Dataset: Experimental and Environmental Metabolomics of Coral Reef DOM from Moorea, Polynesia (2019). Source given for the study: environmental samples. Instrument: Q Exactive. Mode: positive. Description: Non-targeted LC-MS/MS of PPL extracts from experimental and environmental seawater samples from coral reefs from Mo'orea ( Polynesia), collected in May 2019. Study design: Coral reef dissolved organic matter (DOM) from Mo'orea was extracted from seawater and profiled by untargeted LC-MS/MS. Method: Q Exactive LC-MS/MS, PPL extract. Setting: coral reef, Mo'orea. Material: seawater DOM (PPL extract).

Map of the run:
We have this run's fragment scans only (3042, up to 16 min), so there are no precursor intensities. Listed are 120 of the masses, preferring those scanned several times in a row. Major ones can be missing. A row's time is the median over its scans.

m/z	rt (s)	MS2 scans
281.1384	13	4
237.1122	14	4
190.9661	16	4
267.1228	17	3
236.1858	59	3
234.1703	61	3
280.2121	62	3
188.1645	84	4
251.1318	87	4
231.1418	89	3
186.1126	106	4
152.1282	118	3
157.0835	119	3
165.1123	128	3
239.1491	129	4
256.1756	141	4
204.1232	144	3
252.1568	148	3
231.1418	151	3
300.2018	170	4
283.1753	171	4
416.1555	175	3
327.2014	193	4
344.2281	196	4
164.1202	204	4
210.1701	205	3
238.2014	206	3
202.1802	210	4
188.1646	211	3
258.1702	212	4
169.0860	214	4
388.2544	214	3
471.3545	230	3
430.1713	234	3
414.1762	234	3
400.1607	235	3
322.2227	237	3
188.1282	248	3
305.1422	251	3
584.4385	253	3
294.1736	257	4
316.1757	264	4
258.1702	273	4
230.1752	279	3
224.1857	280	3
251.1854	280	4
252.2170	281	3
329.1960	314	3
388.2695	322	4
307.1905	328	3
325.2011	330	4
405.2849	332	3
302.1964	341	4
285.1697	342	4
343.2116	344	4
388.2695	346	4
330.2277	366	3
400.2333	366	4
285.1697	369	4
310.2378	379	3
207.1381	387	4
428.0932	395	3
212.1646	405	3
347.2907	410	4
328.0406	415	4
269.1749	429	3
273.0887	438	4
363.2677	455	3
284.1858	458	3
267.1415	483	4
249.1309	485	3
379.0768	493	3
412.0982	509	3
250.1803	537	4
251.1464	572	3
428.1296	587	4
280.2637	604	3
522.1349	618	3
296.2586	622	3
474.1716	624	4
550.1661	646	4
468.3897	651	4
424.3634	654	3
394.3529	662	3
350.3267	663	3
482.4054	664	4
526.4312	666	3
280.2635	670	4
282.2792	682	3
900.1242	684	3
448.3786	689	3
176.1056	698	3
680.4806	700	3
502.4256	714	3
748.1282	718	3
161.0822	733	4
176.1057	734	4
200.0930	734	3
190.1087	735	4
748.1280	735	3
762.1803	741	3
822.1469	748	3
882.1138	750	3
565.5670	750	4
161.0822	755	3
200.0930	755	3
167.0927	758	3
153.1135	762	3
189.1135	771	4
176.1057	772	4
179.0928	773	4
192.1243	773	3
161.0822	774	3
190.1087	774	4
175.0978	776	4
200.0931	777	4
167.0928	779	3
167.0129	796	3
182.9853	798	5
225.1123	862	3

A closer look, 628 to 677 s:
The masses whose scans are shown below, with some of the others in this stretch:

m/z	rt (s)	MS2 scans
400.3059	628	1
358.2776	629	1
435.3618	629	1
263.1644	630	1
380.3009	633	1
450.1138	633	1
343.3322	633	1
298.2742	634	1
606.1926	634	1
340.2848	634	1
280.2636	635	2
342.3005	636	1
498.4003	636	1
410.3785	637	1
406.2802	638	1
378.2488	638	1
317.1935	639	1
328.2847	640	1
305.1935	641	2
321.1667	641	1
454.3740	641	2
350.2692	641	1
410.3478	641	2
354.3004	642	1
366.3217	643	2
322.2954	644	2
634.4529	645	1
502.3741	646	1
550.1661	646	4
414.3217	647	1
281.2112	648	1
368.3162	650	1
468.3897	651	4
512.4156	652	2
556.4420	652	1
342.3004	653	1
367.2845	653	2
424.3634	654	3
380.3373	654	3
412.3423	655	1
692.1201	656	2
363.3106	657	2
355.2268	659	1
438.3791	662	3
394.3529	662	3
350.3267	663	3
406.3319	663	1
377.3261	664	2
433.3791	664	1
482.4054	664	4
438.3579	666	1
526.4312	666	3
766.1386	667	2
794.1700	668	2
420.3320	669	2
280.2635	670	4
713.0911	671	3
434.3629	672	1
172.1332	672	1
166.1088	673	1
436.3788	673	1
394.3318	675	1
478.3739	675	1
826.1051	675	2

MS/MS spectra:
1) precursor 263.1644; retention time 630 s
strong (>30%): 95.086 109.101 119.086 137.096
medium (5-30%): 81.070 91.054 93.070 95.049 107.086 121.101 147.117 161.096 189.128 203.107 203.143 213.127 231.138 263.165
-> The ion is C16H23O3+.
Assigned peaks:
m/z 263.165 C16H23O3+ precursor
m/z 231.138 C15H19O2+
m/z 213.127 C15H17O+
m/z 203.143 C14H19O+
m/z 203.107 C13H15O2+
m/z 189.128 C13H17O+
m/z 161.096 C11H13O+
m/z 147.117 C11H15+
m/z 137.096 C9H13O+
m/z 119.086 C9H11+
m/z 109.101 C8H13+
m/z 107.086 C8H11+
m/z 95.086 C7H11+
m/z 95.049 C6H7O+
m/z 93.070 C7H9+
m/z 91.054 C7H7+
m/z 81.070 C6H9+

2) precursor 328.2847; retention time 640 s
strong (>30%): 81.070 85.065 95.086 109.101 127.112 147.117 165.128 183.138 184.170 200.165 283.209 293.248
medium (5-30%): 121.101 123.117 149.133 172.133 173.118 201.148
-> The ion is C19H38NO3+.
Assigned peaks:
m/z 293.248 C19H33O2+
m/z 201.148 C11H21O3+
m/z 200.165 C11H22NO2+
m/z 184.170 C11H22NO+
m/z 183.138 C11H19O2+
m/z 173.118 C9H17O3+
m/z 172.133 C9H18NO2+
m/z 165.128 C11H17O+
m/z 149.133 C11H17+
m/z 147.117 C11H15+
m/z 127.112 C8H15O+
m/z 123.117 C9H15+
m/z 109.101 C8H13+
m/z 95.086 C7H11+
m/z 85.065 C5H9O+
m/z 81.070 C6H9+

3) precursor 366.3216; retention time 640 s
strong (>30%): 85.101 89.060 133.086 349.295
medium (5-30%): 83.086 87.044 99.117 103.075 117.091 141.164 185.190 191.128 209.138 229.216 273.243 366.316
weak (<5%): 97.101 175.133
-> C19H44NO5+; most likely C19H40O5 as [M+NH4]+. No structure assigned. Likely class: Organooxygen compounds.
Assigned peaks:
m/z 349.295 C19H41O5+
m/z 273.243 C16H33O3+
m/z 209.138 C9H21O5+
m/z 191.128 C9H19O4+
m/z 185.190 C12H25O+
m/z 175.133 C9H19O3+
m/z 141.164 C10H21+
m/z 117.091 C6H13O2+
m/z 103.075 C5H11O2+
m/z 99.117 C7H15+
m/z 97.101 C7H13+
m/z 87.044 C4H7O2+
m/z 85.101 C6H13+
m/z 83.086 C6H11+

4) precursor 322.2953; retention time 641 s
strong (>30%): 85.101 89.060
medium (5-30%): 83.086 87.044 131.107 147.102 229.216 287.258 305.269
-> C17H40NO4+; most likely C17H36O4 as [M+NH4]+. No structure assigned. Likely class: Organooxygen compounds.
Assigned peaks:
m/z 305.269 C17H37O4+
m/z 287.258 C17H35O3+
m/z 229.216 C14H29O2+
m/z 147.102 C7H15O3+
m/z 131.107 C7H15O2+
m/z 87.044 C4H7O2+
m/z 85.101 C6H13+
m/z 83.086 C6H11+
Candidates for C17H36O4 [M+NH4]+, with the chance of each:
CCCCCCCCCCOCCOCCOCC(C)O (in silico) (0.16)
none of these (0.84)

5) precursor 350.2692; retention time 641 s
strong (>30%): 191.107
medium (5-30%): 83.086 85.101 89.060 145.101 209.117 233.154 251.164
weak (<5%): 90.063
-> C21H36NO3+; most likely C21H32O3 as [M+NH4]+. No structure assigned.
Assigned peaks:
m/z 251.164 C15H23O3+
m/z 233.154 C15H21O2+
m/z 209.117 C12H17O3+
m/z 191.107 C12H15O2+
m/z 145.101 C11H13+
m/z 85.101 C6H13+
m/z 83.086 C6H11+

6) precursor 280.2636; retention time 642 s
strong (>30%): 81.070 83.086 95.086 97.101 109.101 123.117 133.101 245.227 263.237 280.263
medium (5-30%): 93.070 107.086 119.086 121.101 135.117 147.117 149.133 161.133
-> The ion is C18H34NO+. Likely class: Fatty Acyls.
Assigned peaks:
m/z 280.263 C18H34NO+ precursor
m/z 263.237 C18H31O+
m/z 245.227 C18H29+
m/z 149.133 C11H17+
m/z 147.117 C11H15+
m/z 135.117 C10H15+
m/z 123.117 C9H15+
m/z 119.086 C9H11+
m/z 109.101 C8H13+
m/z 107.086 C8H11+
m/z 97.101 C7H13+
m/z 95.086 C7H11+
m/z 93.070 C7H9+
m/z 83.086 C6H11+
m/z 81.070 C6H9+

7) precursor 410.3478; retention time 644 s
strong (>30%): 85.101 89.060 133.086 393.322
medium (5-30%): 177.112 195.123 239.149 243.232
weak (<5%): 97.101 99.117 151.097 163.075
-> C21H48NO6+; most likely C21H44O6 as [M+NH4]+. No structure assigned. Likely class: Organooxygen compounds.
Assigned peaks:
m/z 393.322 C21H45O6+
m/z 239.149 C10H23O6+
m/z 195.123 C8H19O5+
m/z 151.097 C6H15O4+
m/z 85.101 C6H13+

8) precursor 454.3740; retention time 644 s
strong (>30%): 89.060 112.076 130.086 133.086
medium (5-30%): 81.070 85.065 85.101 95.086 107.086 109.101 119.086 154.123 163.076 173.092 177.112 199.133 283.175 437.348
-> The ion is C23H52NO7+.
Assigned peaks:
m/z 437.348 C23H49O7+
m/z 283.175 C12H27O7+
m/z 199.133 C11H19O3+
m/z 177.112 C8H17O4+
m/z 163.076 C10H11O2+
m/z 154.123 C9H16NO+
m/z 119.086 C9H11+
m/z 109.101 C8H13+
m/z 107.086 C8H11+
m/z 95.086 C7H11+
m/z 89.060 C4H9O2+
m/z 85.101 C6H13+
m/z 85.065 C5H9O+
m/z 81.070 C6H9+

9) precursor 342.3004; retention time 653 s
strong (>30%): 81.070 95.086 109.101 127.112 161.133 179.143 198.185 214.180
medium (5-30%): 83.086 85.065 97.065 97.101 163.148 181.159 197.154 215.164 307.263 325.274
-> The ion is C20H40NO3+.
Assigned peaks:
m/z 325.274 C20H37O3+
m/z 307.263 C20H35O2+
m/z 215.164 C12H23O3+
m/z 214.180 C12H24NO2+
m/z 198.185 C12H24NO+
m/z 197.154 C12H21O2+
m/z 181.159 C12H21O+
m/z 179.143 C12H19O+
m/z 163.148 C12H19+
m/z 161.133 C12H17+
m/z 127.112 C8H15O+
m/z 109.101 C8H13+
m/z 97.101 C7H13+
m/z 97.065 C6H9O+
m/z 95.086 C7H11+
m/z 85.065 C5H9O+
m/z 83.086 C6H11+
m/z 81.070 C6H9+

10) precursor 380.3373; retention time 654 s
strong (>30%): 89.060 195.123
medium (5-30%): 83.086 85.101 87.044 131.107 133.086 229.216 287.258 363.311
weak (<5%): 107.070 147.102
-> 3,6,9,12-Tetraoxatetracosan-1-ol, CCCCCCCCCCCCOCCOCCOCCOCCO or a close isomer (C20H42O5, [M+NH4]+). Likely class: Organooxygen compounds.
Assigned peaks:
m/z 363.311 C20H43O5+
m/z 287.258 C17H35O3+
m/z 195.123 C8H19O5+
m/z 131.107 C7H15O2+
m/z 87.044 C4H7O2+
m/z 85.101 C6H13+
m/z 83.086 C6H11+
Candidates for C20H42O5 [M+NH4]+, with the chance of each:
3,6,9,12-Tetraoxatetracosan-1-ol, CCCCCCCCCCCCOCCOCCOCCOCCO (0.33)
CCCCCCCCCCOCCOCCOCC(C)OCC(C)O (in silico) (0.07)
none of these (0.60)

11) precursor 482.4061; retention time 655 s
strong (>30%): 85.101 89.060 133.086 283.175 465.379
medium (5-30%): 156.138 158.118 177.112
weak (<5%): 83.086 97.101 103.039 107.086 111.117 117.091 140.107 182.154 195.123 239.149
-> C25H56NO7+; most likely C25H52O7 as [M+NH4]+. No structure assigned. Likely class: Organooxygen compounds.
Assigned peaks:
m/z 465.379 C25H53O7+
m/z 283.175 C12H27O7+
m/z 239.149 C10H23O6+
m/z 195.123 C8H19O5+
m/z 182.154 C11H20NO+
m/z 158.118 C8H16NO2+
m/z 156.138 C9H18NO+
m/z 111.117 C8H15+
m/z 85.101 C6H13+

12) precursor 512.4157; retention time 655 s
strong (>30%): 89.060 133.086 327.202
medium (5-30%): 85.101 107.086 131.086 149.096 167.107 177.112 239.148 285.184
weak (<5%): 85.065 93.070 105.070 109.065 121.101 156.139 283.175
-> C26H58NO8+; most likely C26H54O8 as [M+NH4]+. No structure assigned. Likely class: Organooxygen compounds.
Assigned peaks:
m/z 327.202 C14H31O8+
m/z 239.148 C10H23O6+
m/z 177.112 C8H17O4+
m/z 167.107 C10H15O2+
m/z 156.139 C9H18NO+
m/z 149.096 C10H13O+
m/z 131.086 C10H11+
m/z 109.065 C7H9O+
m/z 107.086 C8H11+
m/z 105.070 C8H9+
m/z 89.060 C4H9O2+
m/z 85.101 C6H13+
m/z 85.065 C5H9O+

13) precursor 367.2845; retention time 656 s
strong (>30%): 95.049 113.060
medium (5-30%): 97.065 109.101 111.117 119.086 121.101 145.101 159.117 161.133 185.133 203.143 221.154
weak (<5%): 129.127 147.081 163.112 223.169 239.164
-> The ion is C22H39O4+.
Assigned peaks:
m/z 221.154 C14H21O2+
m/z 185.133 C14H17+
m/z 163.112 C11H15O+
m/z 161.133 C12H17+
m/z 159.117 C12H15+
m/z 145.101 C11H13+
m/z 119.086 C9H11+
m/z 113.060 C6H9O2+
m/z 111.117 C8H15+
m/z 109.101 C8H13+
m/z 97.065 C6H9O+
m/z 95.049 C6H7O+

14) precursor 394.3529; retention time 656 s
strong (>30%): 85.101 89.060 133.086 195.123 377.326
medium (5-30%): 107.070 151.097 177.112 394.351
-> C21H48NO5+; most likely C21H44O5 as [M+NH4]+. No structure assigned. Likely class: Organooxygen compounds.
Assigned peaks:
m/z 394.351 C21H48NO5+ precursor
m/z 377.326 C21H45O5+
m/z 195.123 C8H19O5+
m/z 151.097 C6H15O4+
m/z 107.070 C4H11O3+
m/z 85.101 C6H13+

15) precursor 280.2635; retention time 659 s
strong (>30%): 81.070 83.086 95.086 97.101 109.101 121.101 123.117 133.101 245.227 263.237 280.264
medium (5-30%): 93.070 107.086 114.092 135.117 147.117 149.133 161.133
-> The ion is C18H34NO+. Likely class: Fatty Acyls.
Assigned peaks:
m/z 280.264 C18H34NO+ precursor
m/z 263.237 C18H31O+
m/z 245.227 C18H29+
m/z 149.133 C11H17+
m/z 147.117 C11H15+
m/z 135.117 C10H15+
m/z 123.117 C9H15+
m/z 114.092 C6H12NO+
m/z 109.101 C8H13+
m/z 107.086 C8H11+
m/z 97.101 C7H13+
m/z 95.086 C7H11+
m/z 93.070 C7H9+
m/z 83.086 C6H11+
m/z 81.070 C6H9+

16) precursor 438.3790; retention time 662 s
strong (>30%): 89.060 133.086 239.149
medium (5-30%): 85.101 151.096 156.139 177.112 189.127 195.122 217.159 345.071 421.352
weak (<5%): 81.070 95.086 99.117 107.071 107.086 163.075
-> C23H52NO6+; most likely C23H48O6 as [M+NH4]+. No structure assigned. Likely class: Organooxygen compounds.
Assigned peaks:
m/z 421.352 C23H49O6+
m/z 239.149 C10H23O6+
m/z 217.159 C15H21O+
m/z 195.122 C8H19O5+
m/z 189.127 C13H17O+
m/z 156.139 C9H18NO+
m/z 151.096 C6H15O4+
m/z 95.086 C7H11+
m/z 85.101 C6H13+

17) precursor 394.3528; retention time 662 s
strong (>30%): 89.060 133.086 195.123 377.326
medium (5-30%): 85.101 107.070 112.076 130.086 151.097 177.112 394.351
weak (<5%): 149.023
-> C21H48NO5+; most likely C21H44O5 as [M+NH4]+. No structure assigned. Likely class: Organooxygen compounds.
Assigned peaks:
m/z 394.351 C21H48NO5+ precursor
m/z 377.326 C21H45O5+
m/z 195.123 C8H19O5+
m/z 151.097 C6H15O4+
m/z 107.070 C4H11O3+
m/z 85.101 C6H13+
Candidates for C21H44O5 [M+NH4]+, with the chance of each:
2-[2-[2-(2-tridecoxyethoxy)ethoxy]ethoxy]ethanol, CCCCCCCCCCCCCOCCOCCOCCOCCO (0.13)
2-[2-[2-(2-tridecan-7-yloxyethoxy)ethoxy]ethoxy]ethanol, CCCCCCC(CCCCCC)OCCOCCOCCOCCO (0.06)
CCCCCCCCCCCC(C)OCCOCCOCCOCCO (in silico) (0.04)
none of these (0.77)

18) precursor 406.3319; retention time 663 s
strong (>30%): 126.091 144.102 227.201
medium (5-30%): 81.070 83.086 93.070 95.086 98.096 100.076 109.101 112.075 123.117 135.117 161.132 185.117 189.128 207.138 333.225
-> C25H44NO3+; most likely C25H43NO3 as [M+H]+. No structure assigned.
Assigned peaks:
m/z 227.201 C14H27O2+
m/z 207.138 C13H19O2+
m/z 189.128 C13H17O+
m/z 185.117 C10H17O3+
m/z 161.132 C12H17+
m/z 144.102 C7H14NO2+
m/z 135.117 C10H15+
m/z 126.091 C7H12NO+
m/z 123.117 C9H15+
m/z 112.075 C6H10NO+
m/z 109.101 C8H13+
m/z 100.076 C5H10NO+
m/z 98.096 C6H12N+
m/z 95.086 C7H11+
m/z 93.070 C7H9+
m/z 83.086 C6H11+
m/z 81.070 C6H9+

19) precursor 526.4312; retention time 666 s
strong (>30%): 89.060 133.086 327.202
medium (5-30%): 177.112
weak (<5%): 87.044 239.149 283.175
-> C27H60NO8+; most likely C27H56O8 as [M+NH4]+. No structure assigned. Likely class: Organooxygen compounds.
Assigned peaks:
m/z 327.202 C14H31O8+
m/z 283.175 C12H27O7+
Candidates for C27H56O8 [M+NH4]+, with the chance of each:
CCCCCCCCCCCCCOCCOCCOCCOCCOCCOCCOCCO (0.19)
CCCCCCCCCCCC(C)OCCOCCOCCOCCOCCOCCOCCO (in silico) (0.10)
none of these (0.71)

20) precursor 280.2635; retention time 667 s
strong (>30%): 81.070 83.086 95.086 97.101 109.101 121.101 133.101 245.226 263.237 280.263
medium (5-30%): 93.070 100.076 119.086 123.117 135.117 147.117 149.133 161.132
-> The ion is C18H34NO+. Likely class: Fatty Acyls.
Assigned peaks:
m/z 280.263 C18H34NO+ precursor
m/z 263.237 C18H31O+
m/z 245.226 C18H29+
m/z 149.133 C11H17+
m/z 147.117 C11H15+
m/z 135.117 C10H15+
m/z 123.117 C9H15+
m/z 119.086 C9H11+
m/z 109.101 C8H13+
m/z 100.076 C5H10NO+
m/z 97.101 C7H13+
m/z 95.086 C7H11+
m/z 93.070 C7H9+
m/z 83.086 C6H11+
m/z 81.070 C6H9+

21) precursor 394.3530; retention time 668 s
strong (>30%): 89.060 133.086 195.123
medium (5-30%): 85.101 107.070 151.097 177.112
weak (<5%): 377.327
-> C21H48NO5+; most likely C21H44O5 as [M+NH4]+. No structure assigned. Likely class: Organooxygen compounds.
Assigned peaks:
m/z 377.327 C21H45O5+
m/z 195.123 C8H19O5+
m/z 151.097 C6H15O4+
m/z 107.070 C4H11O3+
m/z 85.101 C6H13+
Candidates for C21H44O5 [M+NH4]+, with the chance of each:
2-[2-[2-(2-tridecoxyethoxy)ethoxy]ethoxy]ethanol, CCCCCCCCCCCCCOCCOCCOCCOCCO (0.13)
2-[2-[2-(2-tridecan-7-yloxyethoxy)ethoxy]ethoxy]ethanol, CCCCCCC(CCCCCC)OCCOCCOCCOCCO (0.06)
CCCCCCCCCCCC(C)OCCOCCOCCOCCO (in silico) (0.04)
none of these (0.77)

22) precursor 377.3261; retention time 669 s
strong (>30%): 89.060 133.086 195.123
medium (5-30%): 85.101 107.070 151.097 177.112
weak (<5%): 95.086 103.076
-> This mass peaks at the same time as that of scan 14, and the two masses fit one molecule, C21H44O5, as [M+NH4]+ there and [M+H]+ here. That would make the ion C21H45O5+.
Assigned peaks:
m/z 195.123 C8H19O5+
m/z 151.097 C6H15O4+
m/z 107.070 C4H11O3+
m/z 85.101 C6H13+
Candidates for C21H44O5 [M+H]+, with the chance of each:
2-[2-[2-(2-tridecoxyethoxy)ethoxy]ethoxy]ethanol, CCCCCCCCCCCCCOCCOCCOCCOCCO (0.43)
2-[2-[2-[2-(11-methyldodecoxy)ethoxy]ethoxy]ethoxy]ethanol, CC(C)CCCCCCCCCCOCCOCCOCCOCCO (0.05)
none of these (0.52)

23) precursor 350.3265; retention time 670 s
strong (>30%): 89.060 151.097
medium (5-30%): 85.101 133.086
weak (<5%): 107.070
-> C19H44NO4+; most likely C19H40O4 as [M+NH4]+. No structure assigned. Likely class: Organooxygen compounds.
Assigned peaks:
m/z 151.097 C6H15O4+
m/z 107.070 C4H11O3+
m/z 85.101 C6H13+
Candidates for C19H40O4 [M+NH4]+, with the chance of each:
2-[2-(2-tridecoxyethoxy)ethoxy]ethanol, CCCCCCCCCCCCCOCCOCCOCCO (0.50)
2-[2-(2-tridecan-2-yloxyethoxy)ethoxy]ethanol, CCCCCCCCCCCC(C)OCCOCCOCCO (0.09)
none of these (0.41)

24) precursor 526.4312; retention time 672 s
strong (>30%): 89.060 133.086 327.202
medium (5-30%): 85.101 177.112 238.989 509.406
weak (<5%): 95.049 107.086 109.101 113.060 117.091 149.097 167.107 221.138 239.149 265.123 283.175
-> C27H60NO8+; most likely C27H56O8 as [M+NH4]+. No structure assigned. Likely class: Organooxygen compounds.
Assigned peaks:
m/z 509.406 C27H57O8+
m/z 327.202 C14H31O8+
m/z 283.175 C12H27O7+
m/z 239.149 C10H23O6+
m/z 149.097 C10H13O+
m/z 107.086 C8H11+
m/z 95.049 C6H7O+
m/z 85.101 C6H13+
Candidates for C27H56O8 [M+NH4]+, with the chance of each:
CCCCCCCCCCCCCOCCOCCOCCOCCOCCOCCOCCO (0.19)
CCCCCCCCCCCC(C)OCCOCCOCCOCCOCCOCCOCCO (in silico) (0.10)
none of these (0.71)

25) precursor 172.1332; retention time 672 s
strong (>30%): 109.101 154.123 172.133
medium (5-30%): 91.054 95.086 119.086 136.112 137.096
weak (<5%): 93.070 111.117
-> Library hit: gabapentin; C9H17NO2; [M+H]+; C1(CN)(CC(=O)O)CCCCC1. Compound class: Organic acids and derivatives / Carboxylic acids and derivatives.
Assigned peaks:
m/z 172.133 C9H18NO2+ precursor
m/z 154.123 C9H16NO+
m/z 137.096 C9H13O+
m/z 136.112 C9H14N+
m/z 119.086 C9H11+
m/z 109.101 C8H13+
m/z 95.086 C7H11+
m/z 93.070 C7H9+
m/z 91.054 C7H7+

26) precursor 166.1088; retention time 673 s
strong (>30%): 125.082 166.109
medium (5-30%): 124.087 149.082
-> The ion is C7H12N5+.
Assigned peaks:
m/z 166.109 C7H12N5+ precursor
m/z 149.082 C7H9N4+
m/z 125.082 C5H9N4+
m/z 124.087 C6H10N3+

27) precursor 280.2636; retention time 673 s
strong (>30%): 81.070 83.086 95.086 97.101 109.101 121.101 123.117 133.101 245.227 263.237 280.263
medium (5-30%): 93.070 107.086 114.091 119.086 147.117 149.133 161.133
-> The ion is C18H34NO+. Likely class: Fatty Acyls.
Assigned peaks:
m/z 280.263 C18H34NO+ precursor
m/z 263.237 C18H31O+
m/z 245.227 C18H29+
m/z 149.133 C11H17+
m/z 147.117 C11H15+
m/z 123.117 C9H15+
m/z 119.086 C9H11+
m/z 114.091 C6H12NO+
m/z 109.101 C8H13+
m/z 107.086 C8H11+
m/z 97.101 C7H13+
m/z 95.086 C7H11+
m/z 93.070 C7H9+
m/z 83.086 C6H11+
m/z 81.070 C6H9+

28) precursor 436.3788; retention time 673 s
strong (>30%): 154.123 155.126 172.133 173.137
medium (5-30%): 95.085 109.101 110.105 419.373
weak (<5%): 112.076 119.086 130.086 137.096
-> C27H50NO3+; most likely C27H49NO3 as [M+H]+. No structure assigned.
Assigned peaks:
m/z 172.133 C9H18NO2+
m/z 154.123 C9H16NO+
m/z 109.101 C8H13+
m/z 95.085 C7H11+

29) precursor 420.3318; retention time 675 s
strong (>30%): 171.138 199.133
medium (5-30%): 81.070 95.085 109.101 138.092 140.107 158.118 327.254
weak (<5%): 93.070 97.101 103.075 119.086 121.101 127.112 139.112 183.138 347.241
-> C22H46NO6+; most likely C22H42O6 as [M+NH4]+. No structure assigned.
Assigned peaks:
m/z 327.254 C19H35O4+
m/z 199.133 C11H19O3+
m/z 171.138 C10H19O2+
m/z 158.118 C8H16NO2+
m/z 127.112 C8H15O+
m/z 119.086 C9H11+
m/z 109.101 C8H13+
m/z 103.075 C5H11O2+
m/z 95.085 C7H11+
m/z 81.070 C6H9+

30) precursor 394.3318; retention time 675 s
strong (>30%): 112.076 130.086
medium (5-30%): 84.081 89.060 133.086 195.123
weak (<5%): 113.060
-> C24H44NO3+; most likely C24H43NO3 as [M+H]+. No structure assigned.
Assigned peaks:
m/z 130.086 C6H12NO2+
m/z 112.076 C6H10NO+
m/z 84.081 C5H10N+

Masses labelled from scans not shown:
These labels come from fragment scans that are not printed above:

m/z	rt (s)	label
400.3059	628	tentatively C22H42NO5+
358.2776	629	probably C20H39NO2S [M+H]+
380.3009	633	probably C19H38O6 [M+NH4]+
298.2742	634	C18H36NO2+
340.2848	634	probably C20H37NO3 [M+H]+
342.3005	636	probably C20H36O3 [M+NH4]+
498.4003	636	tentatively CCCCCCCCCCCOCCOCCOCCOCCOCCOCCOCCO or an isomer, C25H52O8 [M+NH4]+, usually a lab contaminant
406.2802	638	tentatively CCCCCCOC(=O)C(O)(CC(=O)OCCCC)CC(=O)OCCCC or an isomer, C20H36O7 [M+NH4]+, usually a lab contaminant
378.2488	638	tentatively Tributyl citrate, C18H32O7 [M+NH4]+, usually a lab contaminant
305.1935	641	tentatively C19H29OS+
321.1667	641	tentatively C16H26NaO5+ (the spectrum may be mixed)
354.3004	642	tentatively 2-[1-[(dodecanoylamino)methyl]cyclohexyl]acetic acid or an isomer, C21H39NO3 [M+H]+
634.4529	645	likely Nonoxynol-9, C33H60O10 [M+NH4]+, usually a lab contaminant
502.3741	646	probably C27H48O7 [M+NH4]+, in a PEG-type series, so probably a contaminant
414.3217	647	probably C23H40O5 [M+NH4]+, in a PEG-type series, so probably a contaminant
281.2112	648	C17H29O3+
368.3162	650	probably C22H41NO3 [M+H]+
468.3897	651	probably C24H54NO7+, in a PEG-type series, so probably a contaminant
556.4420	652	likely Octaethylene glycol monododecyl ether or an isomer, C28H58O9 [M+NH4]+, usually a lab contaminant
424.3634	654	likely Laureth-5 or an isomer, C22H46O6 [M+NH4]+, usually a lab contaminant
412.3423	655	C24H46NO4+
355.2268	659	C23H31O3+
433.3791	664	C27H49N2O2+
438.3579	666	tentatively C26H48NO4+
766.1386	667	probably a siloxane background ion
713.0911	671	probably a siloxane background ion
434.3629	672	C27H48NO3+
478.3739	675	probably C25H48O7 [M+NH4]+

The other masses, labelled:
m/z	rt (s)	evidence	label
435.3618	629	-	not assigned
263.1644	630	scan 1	C16H23O3+
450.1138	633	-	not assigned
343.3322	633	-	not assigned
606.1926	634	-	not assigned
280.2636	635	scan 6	C18H34NO+
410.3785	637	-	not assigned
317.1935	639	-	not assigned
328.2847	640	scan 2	C19H38NO3+
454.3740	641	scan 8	C23H52NO7+, in a PEG-type series, so probably a contaminant
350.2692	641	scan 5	probably C21H32O3 [M+NH4]+
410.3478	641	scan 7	probably C21H44O6 [M+NH4]+, in a PEG-type series, so probably a contaminant
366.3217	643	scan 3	probably C19H40O5 [M+NH4]+, in a PEG-type series, so probably a contaminant
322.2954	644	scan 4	probably C17H36O4 [M+NH4]+, in a PEG-type series, so probably a contaminant
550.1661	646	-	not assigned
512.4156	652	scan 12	probably C26H54O8 [M+NH4]+, in a PEG-type series, so probably a contaminant
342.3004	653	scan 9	C20H40NO3+
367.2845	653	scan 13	C22H39O4+
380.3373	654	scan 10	3,6,9,12-Tetraoxatetracosan-1-ol or an isomer, C20H42O5 [M+NH4]+, usually a lab contaminant
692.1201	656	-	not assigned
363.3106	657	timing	probably [M+H]+ of the molecule that gives 380.3373 (3,6,9,12-Tetraoxatetracosan-1-ol or an isomer), usually a lab contaminant
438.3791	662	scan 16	probably C23H48O6 [M+NH4]+, in a PEG-type series, so probably a contaminant
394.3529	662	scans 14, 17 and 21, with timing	probably [M+NH4]+ of the molecule that gives 377.3261 (C21H44O5)
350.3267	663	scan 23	probably C19H40O4 [M+NH4]+, in a PEG-type series, so probably a contaminant
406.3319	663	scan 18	probably C25H43NO3 [M+H]+
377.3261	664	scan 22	probably C21H44O5 [M+H]+
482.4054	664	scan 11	probably C25H52O7 [M+NH4]+, in a PEG-type series, so probably a contaminant
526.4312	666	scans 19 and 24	probably C27H56O8 [M+NH4]+, in a PEG-type series, so probably a contaminant
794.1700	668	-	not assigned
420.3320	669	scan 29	probably C22H42O6 [M+NH4]+
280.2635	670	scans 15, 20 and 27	C18H34NO+
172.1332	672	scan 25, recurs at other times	putatively gabapentin, C9H17NO2 [M+H]+ (perhaps background, or a peak's tail)
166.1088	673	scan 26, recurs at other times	C7H12N5+ (perhaps background, or a peak's tail)
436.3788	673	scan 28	probably C27H49NO3 [M+H]+
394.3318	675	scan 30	probably C24H43NO3 [M+H]+
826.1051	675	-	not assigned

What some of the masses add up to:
- At 654 s, 2 masses probably come from one molecule, 3,6,9,12-Tetraoxatetracosan-1-ol or an isomer (C20H42O5), usually a lab contaminant: 380.3373 [M+NH4]+ and 363.3106 [M+H]+.
- At 664 s, 2 masses probably come from one molecule, C21H44O5: 377.3261 [M+H]+ and 394.3529 [M+NH4]+.